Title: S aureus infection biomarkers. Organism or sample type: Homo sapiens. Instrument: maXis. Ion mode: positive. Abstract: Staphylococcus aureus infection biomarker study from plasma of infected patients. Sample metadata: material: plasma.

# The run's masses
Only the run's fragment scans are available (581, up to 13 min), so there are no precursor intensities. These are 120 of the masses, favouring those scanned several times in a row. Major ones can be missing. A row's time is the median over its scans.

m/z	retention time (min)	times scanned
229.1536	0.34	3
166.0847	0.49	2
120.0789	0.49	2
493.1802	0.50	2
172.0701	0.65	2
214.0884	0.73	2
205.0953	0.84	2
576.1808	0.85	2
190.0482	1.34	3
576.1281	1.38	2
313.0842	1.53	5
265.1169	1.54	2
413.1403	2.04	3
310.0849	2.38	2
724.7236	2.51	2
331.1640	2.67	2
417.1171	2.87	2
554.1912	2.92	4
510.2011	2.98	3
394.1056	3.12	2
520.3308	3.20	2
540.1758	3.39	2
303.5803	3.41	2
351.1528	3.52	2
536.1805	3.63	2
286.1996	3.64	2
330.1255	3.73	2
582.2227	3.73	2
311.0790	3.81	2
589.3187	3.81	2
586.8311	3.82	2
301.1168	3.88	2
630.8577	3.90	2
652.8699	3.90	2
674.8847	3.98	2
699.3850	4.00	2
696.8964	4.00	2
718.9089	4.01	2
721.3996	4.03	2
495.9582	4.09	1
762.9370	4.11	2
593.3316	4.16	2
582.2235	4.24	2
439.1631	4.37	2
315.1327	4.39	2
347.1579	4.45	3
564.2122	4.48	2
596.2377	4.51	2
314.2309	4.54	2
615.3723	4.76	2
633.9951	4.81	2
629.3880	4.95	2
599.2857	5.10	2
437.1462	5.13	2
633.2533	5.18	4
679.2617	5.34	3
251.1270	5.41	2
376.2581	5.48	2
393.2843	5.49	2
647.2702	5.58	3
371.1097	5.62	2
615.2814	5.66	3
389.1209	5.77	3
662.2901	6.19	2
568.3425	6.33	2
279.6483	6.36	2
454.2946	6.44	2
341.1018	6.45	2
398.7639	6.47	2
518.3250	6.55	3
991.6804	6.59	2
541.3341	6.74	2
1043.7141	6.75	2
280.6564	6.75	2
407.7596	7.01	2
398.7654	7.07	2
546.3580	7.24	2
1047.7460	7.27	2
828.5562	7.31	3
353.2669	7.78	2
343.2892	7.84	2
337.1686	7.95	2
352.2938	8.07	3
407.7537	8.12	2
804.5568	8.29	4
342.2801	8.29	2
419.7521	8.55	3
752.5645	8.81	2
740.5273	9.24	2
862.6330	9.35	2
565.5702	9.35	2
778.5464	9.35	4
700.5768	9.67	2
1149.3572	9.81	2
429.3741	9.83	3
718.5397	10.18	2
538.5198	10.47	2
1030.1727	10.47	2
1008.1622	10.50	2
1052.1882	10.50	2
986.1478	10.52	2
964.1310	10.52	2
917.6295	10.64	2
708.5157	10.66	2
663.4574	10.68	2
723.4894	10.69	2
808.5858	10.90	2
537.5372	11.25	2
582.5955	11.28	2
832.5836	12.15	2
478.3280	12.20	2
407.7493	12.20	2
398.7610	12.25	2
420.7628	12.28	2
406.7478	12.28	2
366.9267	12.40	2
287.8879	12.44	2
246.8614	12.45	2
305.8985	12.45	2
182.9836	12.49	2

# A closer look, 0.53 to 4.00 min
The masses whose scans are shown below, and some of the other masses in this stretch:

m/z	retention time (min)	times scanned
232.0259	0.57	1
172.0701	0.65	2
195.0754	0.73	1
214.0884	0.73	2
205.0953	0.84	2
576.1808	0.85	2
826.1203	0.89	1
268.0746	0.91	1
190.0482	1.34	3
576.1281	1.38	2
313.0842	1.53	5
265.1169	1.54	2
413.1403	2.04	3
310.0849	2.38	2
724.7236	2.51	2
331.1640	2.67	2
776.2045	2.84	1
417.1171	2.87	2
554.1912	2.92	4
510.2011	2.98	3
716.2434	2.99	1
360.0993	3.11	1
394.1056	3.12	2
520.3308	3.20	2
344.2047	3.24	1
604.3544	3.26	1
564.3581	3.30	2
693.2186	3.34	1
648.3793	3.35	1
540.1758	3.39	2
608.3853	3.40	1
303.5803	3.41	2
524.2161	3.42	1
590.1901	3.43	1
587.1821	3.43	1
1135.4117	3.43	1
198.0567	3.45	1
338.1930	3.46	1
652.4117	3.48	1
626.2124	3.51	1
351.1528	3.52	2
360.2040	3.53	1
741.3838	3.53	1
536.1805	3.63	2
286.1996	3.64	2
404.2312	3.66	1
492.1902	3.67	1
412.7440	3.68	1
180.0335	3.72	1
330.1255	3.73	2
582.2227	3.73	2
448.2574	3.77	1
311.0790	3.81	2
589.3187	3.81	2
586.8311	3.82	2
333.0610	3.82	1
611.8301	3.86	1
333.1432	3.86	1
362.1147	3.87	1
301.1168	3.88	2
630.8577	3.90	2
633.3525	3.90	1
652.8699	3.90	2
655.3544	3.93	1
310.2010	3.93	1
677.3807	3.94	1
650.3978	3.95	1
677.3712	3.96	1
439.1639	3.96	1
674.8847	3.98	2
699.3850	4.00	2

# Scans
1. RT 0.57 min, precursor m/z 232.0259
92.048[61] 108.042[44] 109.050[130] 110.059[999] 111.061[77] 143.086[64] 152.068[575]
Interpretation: [M+H]+ of C8H9NO5S, probably Paracetamol sulfate, CC(=O)Nc1ccc(OS(=O)(=O)O)cc1. Confidence 0.76. Likely class: Organic sulfuric acids and derivatives.
Structure candidates for C8H9NO5S [M+H]+, most likely first:
  Paracetamol sulfate, CC(=O)Nc1ccc(OS(=O)(=O)O)cc1 0.76
  not listed 0.24
Peaks:
  110.059: C6H8NO+
  92.048: C6H6N+

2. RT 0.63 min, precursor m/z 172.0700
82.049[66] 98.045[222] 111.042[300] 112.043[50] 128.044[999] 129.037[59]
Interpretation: [M+H]+ of C6H9N3O3, probably Metronidazole, Cc1ncc([N+](=O)[O-])n1CCO. Confidence 0.86. Likely class: Azoles.
Structure candidates for C6H9N3O3 [M+H]+, most likely first:
  Metronidazole, Cc1ncc([N+](=O)[O-])n1CCO 0.86
  not listed 0.14
Peaks:
  128.044: C4H6N3O2+ loss of C2H4O

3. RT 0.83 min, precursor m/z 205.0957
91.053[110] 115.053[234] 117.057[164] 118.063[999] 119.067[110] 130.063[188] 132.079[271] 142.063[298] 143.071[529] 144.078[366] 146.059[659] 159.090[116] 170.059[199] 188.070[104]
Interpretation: [M+H]+ of C11H12N2O2, probably Tryptophan, NC(Cc1c[nH]c2ccccc12)C(=O)O. Confidence 0.72. Likely class: Indoles and derivatives.
Structure candidates for C11H12N2O2 [M+H]+, most likely first:
  Tryptophan, NC(Cc1c[nH]c2ccccc12)C(=O)O 0.72
  not listed 0.28
Peaks:
  188.070: C11H10NO2+ loss of NH3
  170.059: C11H8NO+ loss of H2O + NH3
  159.090: C10H11N2+ tryptophan immonium
  146.059: C9H8NO+ loss of C2H5NO
  144.078: C10H10N+ loss of CH3NO2
  142.063: C10H8N+ loss of CH5NO2
  132.079: C9H10N+ (piece *Cc1c[nH]c2ccccc12)
  130.063: C9H8N+ indolylmethyl (quinolinium)
  118.063: C8H8N+ (piece *c1c[nH]c2ccccc12)
  115.053: C9H7+ loss of C2H6N2O2
  91.053: C7H7+

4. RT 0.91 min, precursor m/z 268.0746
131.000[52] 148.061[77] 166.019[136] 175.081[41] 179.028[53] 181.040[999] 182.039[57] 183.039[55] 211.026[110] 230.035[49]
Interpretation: C11H14N3O3S+; most likely C11H13N3O3S as [M+H]+. No structure assigned. Confidence 0.72.
Structure candidates for C11H13N3O3S [M+H]+, most likely first:
  COc1ccc2nc(SCC(N)C(=O)O)[nH]c2c1 0.45
  not listed 0.55
Peaks:
  179.028: C8H7N2OS+ loss of C3H7NO2

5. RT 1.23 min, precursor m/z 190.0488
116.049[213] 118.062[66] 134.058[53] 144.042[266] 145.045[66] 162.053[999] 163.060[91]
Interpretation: [M+H]+ of C10H7NO3, probably Kynurenic acid, O=C(O)c1cc(=O)c2ccccc2[nH]1. Confidence 0.80. Likely class: Quinolines and derivatives.
Structure candidates for C10H7NO3 [M+H]+, most likely first:
  Kynurenic acid, O=C(O)c1cc(=O)c2ccccc2[nH]1 0.80
  8-hydroxy-2-quinolinecarboxylic acid, O=C(O)c1ccc2cccc(O)c2n1 0.05
  not listed 0.15
Peaks:
  162.053: C9H8NO2+ loss of CO
  144.042: C9H6NO+ loss of CH2O2
  134.058: C8H8NO+ loss of C2O2
  116.049: C8H6N+ loss of C2H2O3

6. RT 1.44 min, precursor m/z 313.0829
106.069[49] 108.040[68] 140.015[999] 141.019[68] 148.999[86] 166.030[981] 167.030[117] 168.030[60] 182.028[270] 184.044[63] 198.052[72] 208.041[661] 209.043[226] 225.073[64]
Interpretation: [M+H]+ of C13H16N2O5S, probably Acetaminophen mercapturate, CC(=O)Nc1ccc(O)c(SCC(NC(C)=O)C(=O)O)c1. Confidence 0.78.
Structure candidates for C13H16N2O5S [M+H]+, most likely first:
  Acetaminophen mercapturate, CC(=O)Nc1ccc(O)c(SCC(NC(C)=O)C(=O)O)c1 0.78
  not listed 0.22
Peaks:
  225.073: C11H13O5+ loss of C2H4N2S
  208.041: C10H10NO2S+
  198.052: C12H8NO2+
  182.028: C8H8NO2S+ (piece *Sc1cc(NC(C)=O)ccc1O)
  168.030: C4H10NO4S+
  148.999: C3H5N2O3S+
  140.015: C6H6NOS+
  106.069: C4H12NS+

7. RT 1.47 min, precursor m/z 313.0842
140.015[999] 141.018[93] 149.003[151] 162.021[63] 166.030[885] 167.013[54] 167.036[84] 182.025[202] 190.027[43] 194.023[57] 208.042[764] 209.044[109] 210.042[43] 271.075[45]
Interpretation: [M+H]+ of C13H16N2O5S, probably Acetaminophen mercapturate, CC(=O)Nc1ccc(O)c(SCC(NC(C)=O)C(=O)O)c1. Confidence 0.79. Likely class: Carboxylic acids and derivatives.
Structure candidates for C13H16N2O5S [M+H]+, most likely first:
  Acetaminophen mercapturate, CC(=O)Nc1ccc(O)c(SCC(NC(C)=O)C(=O)O)c1 0.79
  not listed 0.21
Peaks:
  271.075: C11H15N2O4S+ loss of C2H2O
  210.042: C6H12NO5S+
  208.042: C10H10NO2S+
  166.030: C8H8NOS+
  162.021: C5H8NO3S+ (piece *SCC(NC(C)=O)C(=O)O)
  149.003: C8H5OS+
  140.015: C6H6NOS+

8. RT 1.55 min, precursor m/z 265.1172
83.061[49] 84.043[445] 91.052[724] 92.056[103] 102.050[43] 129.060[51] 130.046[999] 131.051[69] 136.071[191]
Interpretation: C13H16N2O4, seen as [M+H]+; assigned to Phenylacetylglutamine, NC(=O)CCC(NC(=O)Cc1ccccc1)C(=O)O. Confidence 0.91. Likely class: Carboxylic acids and derivatives.
Structure candidates for C13H16N2O4 [M+H]+, most likely first:
  Phenylacetylglutamine, NC(=O)CCC(NC(=O)Cc1ccccc1)C(=O)O 0.91
  not listed 0.09
Peaks:
  91.052: C7H7+ benzyl/tropylium
  84.043: C4H6NO+
  83.061: C4H7N2+

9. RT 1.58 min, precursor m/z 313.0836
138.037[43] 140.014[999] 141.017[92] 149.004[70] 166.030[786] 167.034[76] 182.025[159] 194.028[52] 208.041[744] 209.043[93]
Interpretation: [M+H]+ of C13H16N2O5S, probably Acetaminophen mercapturate, CC(=O)Nc1ccc(O)c(SCC(NC(C)=O)C(=O)O)c1. Confidence 0.79. Likely class: Carboxylic acids and derivatives.
Structure candidates for C13H16N2O5S [M+H]+, most likely first:
  Acetaminophen mercapturate, CC(=O)Nc1ccc(O)c(SCC(NC(C)=O)C(=O)O)c1 0.79
  not listed 0.21
Peaks:
  208.041: C10H10NO2S+
  166.030: C8H8NOS+
  149.004: C8H5OS+
  140.014: C6H6NOS+
  138.037: C7H8NS+

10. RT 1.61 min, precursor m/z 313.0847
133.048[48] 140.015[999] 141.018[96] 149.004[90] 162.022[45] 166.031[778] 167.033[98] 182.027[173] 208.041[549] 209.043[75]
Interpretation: [M+H]+ of C13H16N2O5S, probably Acetaminophen mercapturate, CC(=O)Nc1ccc(O)c(SCC(NC(C)=O)C(=O)O)c1. Confidence 0.79.
Structure candidates for C13H16N2O5S [M+H]+, most likely first:
  Acetaminophen mercapturate, CC(=O)Nc1ccc(O)c(SCC(NC(C)=O)C(=O)O)c1 0.79
  not listed 0.21
Peaks:
  208.041: C10H10NO2S+
  182.027: C8H8NO2S+ (piece *Sc1cc(NC(C)=O)ccc1O)
  166.031: C8H8NOS+
  162.022: C5H8NO3S+ (piece *SCC(NC(C)=O)C(=O)O)
  149.004: C8H5OS+
  140.015: C6H6NOS+
  133.048: C5H9O4+

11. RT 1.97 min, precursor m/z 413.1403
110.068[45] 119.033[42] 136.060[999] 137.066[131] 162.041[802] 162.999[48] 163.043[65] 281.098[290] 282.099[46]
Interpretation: [M+H]+ of C15H20N6O8, probably N6-Threonylcarbamoyladenosine, CC(O)C(NC(=O)Nc1ncnc2c1ncn2C1OC(CO)C(O)C1O)C(=O)O. Confidence 0.74. Likely class: Purine nucleosides.
Structure candidates for C15H20N6O8 [M+H]+, most likely first:
  N6-Threonylcarbamoyladenosine, CC(O)C(NC(=O)Nc1ncnc2c1ncn2C1OC(CO)C(O)C1O)C(=O)O 0.74
  not listed 0.26
Peaks:
  281.098: C10H13N6O4+ (piece *n1cnc2c(NC(=O)NC(C(=O)O)C(C)O)ncnc21)
  162.999: C3H3N2O6+
  162.041: C6H4N5O+

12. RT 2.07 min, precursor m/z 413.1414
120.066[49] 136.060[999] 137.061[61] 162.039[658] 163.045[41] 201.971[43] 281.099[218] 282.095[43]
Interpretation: [M+H]+ of C15H20N6O8, probably N6-Threonylcarbamoyladenosine, CC(O)C(NC(=O)Nc1ncnc2c1ncn2C1OC(CO)C(O)C1O)C(=O)O. Confidence 0.75.
Structure candidates for C15H20N6O8 [M+H]+, most likely first:
  N6-Threonylcarbamoyladenosine, CC(O)C(NC(=O)Nc1ncnc2c1ncn2C1OC(CO)C(O)C1O)C(=O)O 0.75
  not listed 0.25
Peaks:
  201.971: C4N3O7+
  120.066: C4H10NO3+ (piece *NC(C(=O)O)C(C)O)

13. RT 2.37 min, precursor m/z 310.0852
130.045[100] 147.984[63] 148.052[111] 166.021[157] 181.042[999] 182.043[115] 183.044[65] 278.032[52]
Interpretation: Ion formula probably C13H16N3O4S+. A better scan would help confirm this. Confidence 0.69.
Peaks:
  181.042: C8H9N2OS+
  148.052: C4H10N3OS+

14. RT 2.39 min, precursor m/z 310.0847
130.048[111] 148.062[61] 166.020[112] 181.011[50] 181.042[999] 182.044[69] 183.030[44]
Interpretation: Ion formula probably C13H16N3O4S+. A better scan would help confirm this. Confidence 0.72.
Peaks:
  181.042: C8H9N2OS+
  130.048: C5H8NO3+

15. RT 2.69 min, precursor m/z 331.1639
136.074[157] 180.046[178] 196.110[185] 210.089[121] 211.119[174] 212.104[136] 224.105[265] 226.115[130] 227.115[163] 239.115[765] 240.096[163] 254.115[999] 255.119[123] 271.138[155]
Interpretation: Ion formula probably C18H23N2O4+. Confidence 0.69.
Peaks:
  254.115: C16H16NO2+ loss of C2H7NO2
  239.115: C15H15N2O+ loss of C3H8O3
  227.115: C14H15N2O+
  224.105: C15H14NO+
  210.089: C14H12NO+
  196.110: C14H14N+
  136.074: C8H10NO+

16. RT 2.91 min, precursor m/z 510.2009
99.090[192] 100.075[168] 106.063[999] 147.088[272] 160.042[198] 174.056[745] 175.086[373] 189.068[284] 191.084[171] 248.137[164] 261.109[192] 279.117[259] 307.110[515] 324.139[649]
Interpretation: Likely calcium adduct ion: CaC18H38N4O8S+. Confidence 0.54.

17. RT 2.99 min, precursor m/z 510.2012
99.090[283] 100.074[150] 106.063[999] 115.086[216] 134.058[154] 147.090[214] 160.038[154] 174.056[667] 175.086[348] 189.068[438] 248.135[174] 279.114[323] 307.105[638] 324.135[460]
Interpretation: Likely calcium adduct ion: CaC18H38N4O8S+. Confidence 0.54.

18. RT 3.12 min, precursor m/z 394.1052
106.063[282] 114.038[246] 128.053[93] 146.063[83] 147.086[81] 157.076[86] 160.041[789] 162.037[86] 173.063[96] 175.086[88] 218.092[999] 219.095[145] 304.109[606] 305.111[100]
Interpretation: C17H20N3O6S+; most likely C17H19N3O6S as [M+H]+. No structure assigned. Confidence 0.86. Likely class: Carboxylic acids and derivatives.
Peaks:
  304.109: C15H18N3O2S+ loss of C2H2O4
  218.092: C11H12N3O2+
  175.086: C10H11N2O+
  173.063: C8H13O2S+
  162.037: C9H8NS+
  160.041: C6H10NO2S+
  157.076: C10H9N2+
  146.063: C6H12NOS+
  128.053: C6H10NS+
  114.038: C5H8NS+

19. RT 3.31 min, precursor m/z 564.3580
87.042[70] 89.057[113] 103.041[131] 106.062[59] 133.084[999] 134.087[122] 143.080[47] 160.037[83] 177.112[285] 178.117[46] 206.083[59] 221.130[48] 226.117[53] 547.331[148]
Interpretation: [M+NH4]+ of C24H50O13, probably dodecaethylene glycol, OCCOCCOCCOCCOCCOCCOCCOCCOCCOCCOCCOCCO. Confidence 0.88.
Structure candidates for C24H50O13 [M+NH4]+, most likely first:
  dodecaethylene glycol, OCCOCCOCCOCCOCCOCCOCCOCCOCCOCCOCCOCCO 0.88
  not listed 0.12
Peaks:
  547.331: C24H51O13+ loss of NH3
  221.130: C17H17+
  177.112: C8H17O4+ (piece *CCOCCOCCOCCO)
  160.037: C9H6NO2+
  133.084: C6H13O3+ (piece *CCOCCOCCO)
  87.042: C4H7O2+

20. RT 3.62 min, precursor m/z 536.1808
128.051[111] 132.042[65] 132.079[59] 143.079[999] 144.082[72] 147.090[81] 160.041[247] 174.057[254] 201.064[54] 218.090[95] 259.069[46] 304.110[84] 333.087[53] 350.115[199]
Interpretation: [M+H]+ of C23H29N5O8S; a weak lead is CCN1CCN(C(=O)NC(C(=O)NC(C(=O)O)C2NC(C(=O)O)C(C)(C)S2)c2ccccc2)C(=O)C1=O or something close to it. Confidence 0.69. Likely class: Carboxylic acids and derivatives.
Peaks:
  218.090: C11H12N3O2+
  174.057: C7H12NO2S+
  160.041: C6H10NO2S+
  147.090: C9H11N2+
  132.079: C9H10N+
  128.051: C6H10NS+

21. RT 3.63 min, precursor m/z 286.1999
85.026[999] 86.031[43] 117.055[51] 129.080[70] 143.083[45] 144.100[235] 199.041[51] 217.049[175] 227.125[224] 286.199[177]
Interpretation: Ion formula probably C15H28NO4+. A better scan would help confirm this. Some main peaks are unassigned, so the spectrum may be mixed.

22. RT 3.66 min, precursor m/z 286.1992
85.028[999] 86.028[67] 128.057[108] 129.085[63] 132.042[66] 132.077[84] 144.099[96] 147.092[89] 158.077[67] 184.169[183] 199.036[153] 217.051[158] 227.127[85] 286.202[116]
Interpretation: Ion formula probably C15H28NO4+. A better scan would help confirm this. Confidence 0.83.
Peaks:
  286.202: precursor
  227.127: C12H19O4+ loss of C3H9N
  184.169: C11H22NO+
  85.028: C4H5O2+

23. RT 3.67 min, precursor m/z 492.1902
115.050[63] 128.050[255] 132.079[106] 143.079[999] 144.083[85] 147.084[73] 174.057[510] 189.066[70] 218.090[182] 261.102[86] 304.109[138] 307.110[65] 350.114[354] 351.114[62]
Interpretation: [M+H]+ of C22H29N5O6S, probably CCN1CCN(C(=O)NC(C(=O)NCC2NC(C(=O)O)C(C)(C)S2)c2ccccc2)C(=O)C1=O. Confidence 0.74. Likely class: Carboxylic acids and derivatives.
Structure candidates for C22H29N5O6S [M+H]+, most likely first:
  CCN1CCN(C(=O)NC(C(=O)NCC2NC(C(=O)O)C(C)(C)S2)c2ccccc2)C(=O)C1=O 0.74
  not listed 0.26
Peaks:
  218.090: C11H12N3O2+
  174.057: C7H12NO2S+ (piece *CC1NC(C(=O)O)C(C)(C)S1)
  147.084: C7H15OS+
  132.079: C9H10N+
  115.050: C4H7N2O2+

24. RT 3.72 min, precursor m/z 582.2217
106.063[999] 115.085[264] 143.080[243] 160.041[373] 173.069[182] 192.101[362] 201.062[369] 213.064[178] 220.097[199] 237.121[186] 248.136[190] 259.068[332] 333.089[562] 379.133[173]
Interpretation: C25H36N5O9S+; most likely C25H35N5O9S as [M+H]+. No structure assigned. Confidence 0.75.
Structure candidates for C25H35N5O9S [M+H]+, most likely first:
  CCOC(=O)C(NC(=O)C(NC(=O)NCCN(CC)C(=O)C(=O)O)c1ccccc1)C1NC(C(=O)O)C(C)(C)S1 (in silico) 0.15
  not listed 0.85
Peaks:
  237.121: C12H17N2O3+
  192.101: C11H14NO2+
  173.069: C10H9N2O+
  160.041: C6H10NO2S+
  143.080: C6H11N2O2+
  115.085: C5H11N2O+
  106.063: C7H8N+

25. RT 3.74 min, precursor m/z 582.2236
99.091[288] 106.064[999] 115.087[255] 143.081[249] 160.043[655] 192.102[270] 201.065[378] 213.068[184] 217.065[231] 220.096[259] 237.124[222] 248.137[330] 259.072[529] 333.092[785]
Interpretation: C25H36N5O9S+; most likely C25H35N5O9S as [M+H]+. No structure assigned. Confidence 0.74.
Structure candidates for C25H35N5O9S [M+H]+, most likely first:
  CCOC(=O)C(NC(=O)C(NC(=O)NCCN(CC)C(=O)C(=O)O)c1ccccc1)C1NC(C(=O)O)C(C)(C)S1 (in silico) 0.15
  not listed 0.85
Peaks:
  248.137: C13H18N3O2+
  220.096: C12H14NO3+
  160.043: C6H10NO2S+
  143.081: C6H11N2O2+
  115.087: C5H11N2O+
  106.064: C7H8N+
  99.091: C5H11N2+

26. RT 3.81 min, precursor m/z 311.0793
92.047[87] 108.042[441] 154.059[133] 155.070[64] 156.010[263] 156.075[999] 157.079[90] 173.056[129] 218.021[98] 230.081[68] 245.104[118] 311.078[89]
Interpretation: [M+H]+ of C12H14N4O4S, probably Sulfadimethoxine, COc1cc(NS(=O)(=O)c2ccc(N)cc2)nc(OC)n1. Confidence 0.78. Likely class: Benzene and substituted derivatives.
Structure candidates for C12H14N4O4S [M+H]+, most likely first:
  Sulfadimethoxine, COc1cc(NS(=O)(=O)c2ccc(N)cc2)nc(OC)n1 0.78
  sulphamoprine, COc1cc(OC)nc(NS(=O)(=O)c2ccc(N)cc2)n1 0.09
  Sulfadoxine, COc1ncnc(NS(=O)(=O)c2ccc(N)cc2)c1OC 0.05
  not listed 0.08
Peaks:
  311.078: precursor
  245.104: C12H13N4O2+ loss of H2O2S
  218.021: C6H8N3O4S+ (piece *S(=O)(=O)Nc1cc(OC)nc(OC)n1)
  173.056: C6H9N2O4+
  156.075: C6H10N3O2+ (piece *Nc1cc(OC)nc(OC)n1)
  156.010: C6H6NO2S+ (piece *S(=O)(=O)c1ccc(N)cc1)
  155.070: C8H11O3+
  154.059: C6H8N3O2+ (piece *Nc1cc(OC)nc(OC)n1)

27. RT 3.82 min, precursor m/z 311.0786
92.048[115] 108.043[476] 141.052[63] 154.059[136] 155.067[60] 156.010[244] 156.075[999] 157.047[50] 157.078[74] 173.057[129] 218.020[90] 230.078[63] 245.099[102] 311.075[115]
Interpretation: [M+H]+ of C12H14N4O4S, probably Sulfadimethoxine, COc1cc(NS(=O)(=O)c2ccc(N)cc2)nc(OC)n1. Confidence 0.78. Likely class: Benzene and substituted derivatives.
Structure candidates for C12H14N4O4S [M+H]+, most likely first:
  Sulfadimethoxine, COc1cc(NS(=O)(=O)c2ccc(N)cc2)nc(OC)n1 0.78
  sulphamoprine, COc1cc(OC)nc(NS(=O)(=O)c2ccc(N)cc2)n1 0.09
  Sulfadoxine, COc1ncnc(NS(=O)(=O)c2ccc(N)cc2)c1OC 0.05
  not listed 0.08
Peaks:
  245.099: C12H13N4O2+ loss of H2O2S
  156.075: C6H10N3O2+ (piece *Nc1cc(OC)nc(OC)n1)
  156.010: C6H6NO2S+ (piece *S(=O)(=O)c1ccc(N)cc1)
  154.059: C6H8N3O2+ (piece *Nc1cc(OC)nc(OC)n1)
  108.043: C6H6NO+
  92.048: C6H6N+ (piece *c1ccc(N)cc1)

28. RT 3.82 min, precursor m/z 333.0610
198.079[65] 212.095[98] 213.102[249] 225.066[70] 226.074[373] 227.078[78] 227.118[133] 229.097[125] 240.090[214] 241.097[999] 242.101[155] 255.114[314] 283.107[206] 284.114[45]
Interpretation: Appears at about the same time as scan 26, and together they fit one molecule, C12H14N4O4S, as [M+H]+ there and [M+Na]+ here. The ion is then C12H14N4NaO4S+.

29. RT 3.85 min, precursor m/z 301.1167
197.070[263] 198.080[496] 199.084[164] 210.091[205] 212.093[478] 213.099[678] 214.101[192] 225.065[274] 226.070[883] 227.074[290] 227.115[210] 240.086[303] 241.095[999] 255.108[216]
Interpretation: C16H17N2O4+; most likely C16H16N2O4 as [M+H]+. No structure assigned. Confidence 0.75.
Peaks:
  255.108: C15H15N2O2+ loss of CH2O2
  241.095: C14H13N2O2+ loss of C2H4O2
  227.115: C14H15N2O+ loss of C2H2O3
  225.065: C13H9N2O2+ loss of C3H8O2
  210.091: C14H12NO+ loss of C2H5NO3
  197.070: C12H9N2O+

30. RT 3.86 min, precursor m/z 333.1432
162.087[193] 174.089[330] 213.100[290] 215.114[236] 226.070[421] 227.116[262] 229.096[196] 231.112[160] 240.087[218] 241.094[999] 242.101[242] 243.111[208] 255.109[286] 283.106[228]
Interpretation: Ion formula probably C17H21N2O5+. Another ion of the same compound would help confirm this. Confidence 0.66.
Peaks:
  283.106: C16H15N2O3+
  255.109: C15H15N2O2+ loss of C2H6O3
  243.111: C14H15N2O2+ loss of C3H6O3
  242.101: C11H16NO5+ loss of C6H5N
  241.094: C14H13N2O2+ loss of C3H8O3
  231.112: C13H15N2O2+
  229.096: C13H13N2O2+
  227.116: C14H15N2O+
  226.070: C10H12NO5+
  213.100: C13H13N2O+
  174.089: C11H12NO+

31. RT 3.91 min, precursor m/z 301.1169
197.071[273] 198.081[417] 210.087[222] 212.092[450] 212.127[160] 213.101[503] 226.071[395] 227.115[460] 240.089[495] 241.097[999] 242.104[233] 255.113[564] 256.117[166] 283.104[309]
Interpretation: Ion formula probably C16H17N2O4+. Confidence 0.80.
Peaks:
  283.104: C16H15N2O3+ loss of H2O
  255.113: C15H15N2O2+ loss of CH2O2
  241.097: C14H13N2O2+ loss of C2H4O2
  227.115: C14H15N2O+ loss of C2H2O3
  213.101: C13H13N2O+ loss of C3H4O3
  197.071: C12H9N2O+

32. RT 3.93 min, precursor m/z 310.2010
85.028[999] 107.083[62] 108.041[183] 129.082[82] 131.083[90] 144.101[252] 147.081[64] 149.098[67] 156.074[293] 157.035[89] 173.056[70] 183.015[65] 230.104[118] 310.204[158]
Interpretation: Ion formula probably C17H28NO4+. Confidence 0.54.
Peaks:
  147.081: C10H11O+
  144.101: C7H14NO2+
  131.083: C10H11+
  85.028: C4H5O2+

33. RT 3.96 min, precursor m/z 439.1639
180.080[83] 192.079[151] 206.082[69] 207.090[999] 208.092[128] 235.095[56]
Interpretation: [M+H]+ of C22H23ClN6O2; a weak lead is CC(O)CCc1nc(Cl)c(CO)n1Cc1ccc(-c2ccccc2-c2nn[nH]n2)cc1 or something close to it. Confidence 0.52.
Structure candidates for C22H23ClN6O2 [M+H]+, most likely first:
  CC(O)CCc1nc(Cl)c(CO)n1Cc1ccc(-c2ccccc2-c2nn[nH]n2)cc1 0.41
  CCCC(O)c1nc(Cl)c(CO)n1Cc1ccc(-c2ccccc2-c2nn[nH]n2)cc1 0.06
  not listed 0.53
Peaks:
  180.080: C13H10N+

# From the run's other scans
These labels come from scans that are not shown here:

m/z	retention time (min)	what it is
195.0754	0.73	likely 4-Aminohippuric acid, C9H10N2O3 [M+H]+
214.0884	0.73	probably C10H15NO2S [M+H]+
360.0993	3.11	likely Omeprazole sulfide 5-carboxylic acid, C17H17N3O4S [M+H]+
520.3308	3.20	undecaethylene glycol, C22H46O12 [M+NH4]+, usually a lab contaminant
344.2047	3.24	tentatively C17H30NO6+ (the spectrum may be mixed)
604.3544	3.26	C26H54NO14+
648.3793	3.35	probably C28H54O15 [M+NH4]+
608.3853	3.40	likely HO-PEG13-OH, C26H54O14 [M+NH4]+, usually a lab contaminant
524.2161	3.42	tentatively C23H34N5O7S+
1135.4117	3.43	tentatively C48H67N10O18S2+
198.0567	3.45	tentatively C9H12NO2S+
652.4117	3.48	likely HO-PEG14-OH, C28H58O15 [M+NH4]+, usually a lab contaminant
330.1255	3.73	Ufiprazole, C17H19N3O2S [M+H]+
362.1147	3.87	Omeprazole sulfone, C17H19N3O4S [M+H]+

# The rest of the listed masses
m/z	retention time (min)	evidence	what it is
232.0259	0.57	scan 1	likely Paracetamol sulfate, C8H9NO5S [M+H]+
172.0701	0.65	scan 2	likely Metronidazole, C6H9N3O3 [M+H]+
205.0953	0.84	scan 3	likely Tryptophan, C11H12N2O2 [M+H]+
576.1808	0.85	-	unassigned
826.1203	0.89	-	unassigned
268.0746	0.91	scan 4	probably C11H13N3O3S [M+H]+
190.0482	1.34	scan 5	likely Kynurenic acid, C10H7NO3 [M+H]+
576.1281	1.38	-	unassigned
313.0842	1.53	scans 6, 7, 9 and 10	likely Acetaminophen mercapturate, C13H16N2O5S [M+H]+
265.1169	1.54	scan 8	Phenylacetylglutamine, C13H16N2O4 [M+H]+
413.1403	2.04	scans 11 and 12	likely N6-Threonylcarbamoyladenosine, C15H20N6O8 [M+H]+
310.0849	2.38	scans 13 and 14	tentatively C13H16N3O4S+
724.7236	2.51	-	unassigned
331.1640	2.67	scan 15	tentatively C18H23N2O4+
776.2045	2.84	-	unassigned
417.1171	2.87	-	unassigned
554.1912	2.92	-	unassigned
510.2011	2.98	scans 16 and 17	probably a calcium adduct ion
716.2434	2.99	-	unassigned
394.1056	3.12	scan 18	probably C17H19N3O6S [M+H]+
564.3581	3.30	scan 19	likely dodecaethylene glycol, C24H50O13 [M+NH4]+, usually a lab contaminant
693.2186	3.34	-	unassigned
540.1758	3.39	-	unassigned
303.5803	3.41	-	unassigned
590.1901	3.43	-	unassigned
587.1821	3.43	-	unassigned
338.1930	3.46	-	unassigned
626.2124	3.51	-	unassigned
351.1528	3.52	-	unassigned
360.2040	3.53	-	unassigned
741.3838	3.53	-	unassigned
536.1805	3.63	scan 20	tentatively CCN1CCN(C(=O)NC(C(=O)NC(C(=O)O)C2NC(C(=O)O)C(C)(C)S2)c2ccccc2)C(=O)C1=O or an isomer, C23H29N5O8S [M+H]+
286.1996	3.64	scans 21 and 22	tentatively C15H28NO4+ (the spectrum may be mixed)
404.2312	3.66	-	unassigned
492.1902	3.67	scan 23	likely CCN1CCN(C(=O)NC(C(=O)NCC2NC(C(=O)O)C(C)(C)S2)c2ccccc2)C(=O)C1=O, C22H29N5O6S [M+H]+
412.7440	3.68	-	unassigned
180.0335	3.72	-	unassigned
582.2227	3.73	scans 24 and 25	probably C25H35N5O9S [M+H]+
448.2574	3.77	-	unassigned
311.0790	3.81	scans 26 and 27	likely Sulfadimethoxine, C12H14N4O4S [M+H]+, often an added standard
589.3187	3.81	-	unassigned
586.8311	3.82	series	likely a PEG-type polymer or detergent, one of a series with steps of C2H4O
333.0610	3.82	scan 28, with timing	probably [M+Na]+ of the molecule that gives 311.0790 (likely Sulfadimethoxine), often an added standard
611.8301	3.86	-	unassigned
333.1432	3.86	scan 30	tentatively C17H21N2O5+
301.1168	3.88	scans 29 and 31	probably C16H16N2O4 [M+H]+
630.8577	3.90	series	likely a PEG-type polymer or detergent, one of a series with steps of C2H4O
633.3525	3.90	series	likely a PEG-type polymer or detergent, one of a series with steps of C2H4O
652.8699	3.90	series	likely a PEG-type polymer or detergent, one of a series with steps of C2H4O
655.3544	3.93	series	likely a PEG-type polymer or detergent, one of a series with steps of C2H4O
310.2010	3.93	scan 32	tentatively C17H28NO4+
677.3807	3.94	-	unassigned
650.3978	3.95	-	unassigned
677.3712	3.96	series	likely a PEG-type polymer or detergent, one of a series with steps of C2H4O
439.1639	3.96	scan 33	tentatively CC(O)CCc1nc(Cl)c(CO)n1Cc1ccc(-c2ccccc2-c2nn[nH]n2)cc1 or an isomer, C22H23ClN6O2 [M+H]+
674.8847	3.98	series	likely a PEG-type polymer or detergent, one of a series with steps of C2H4O
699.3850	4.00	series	likely a PEG-type polymer or detergent, one of a series with steps of C2H4O

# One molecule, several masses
- At 3.81 min, 2 masses probably come from one molecule, likely Sulfadimethoxine (C12H14N4O4S), often an added standard: 311.0790 [M+H]+ and 333.0610 [M+Na]+.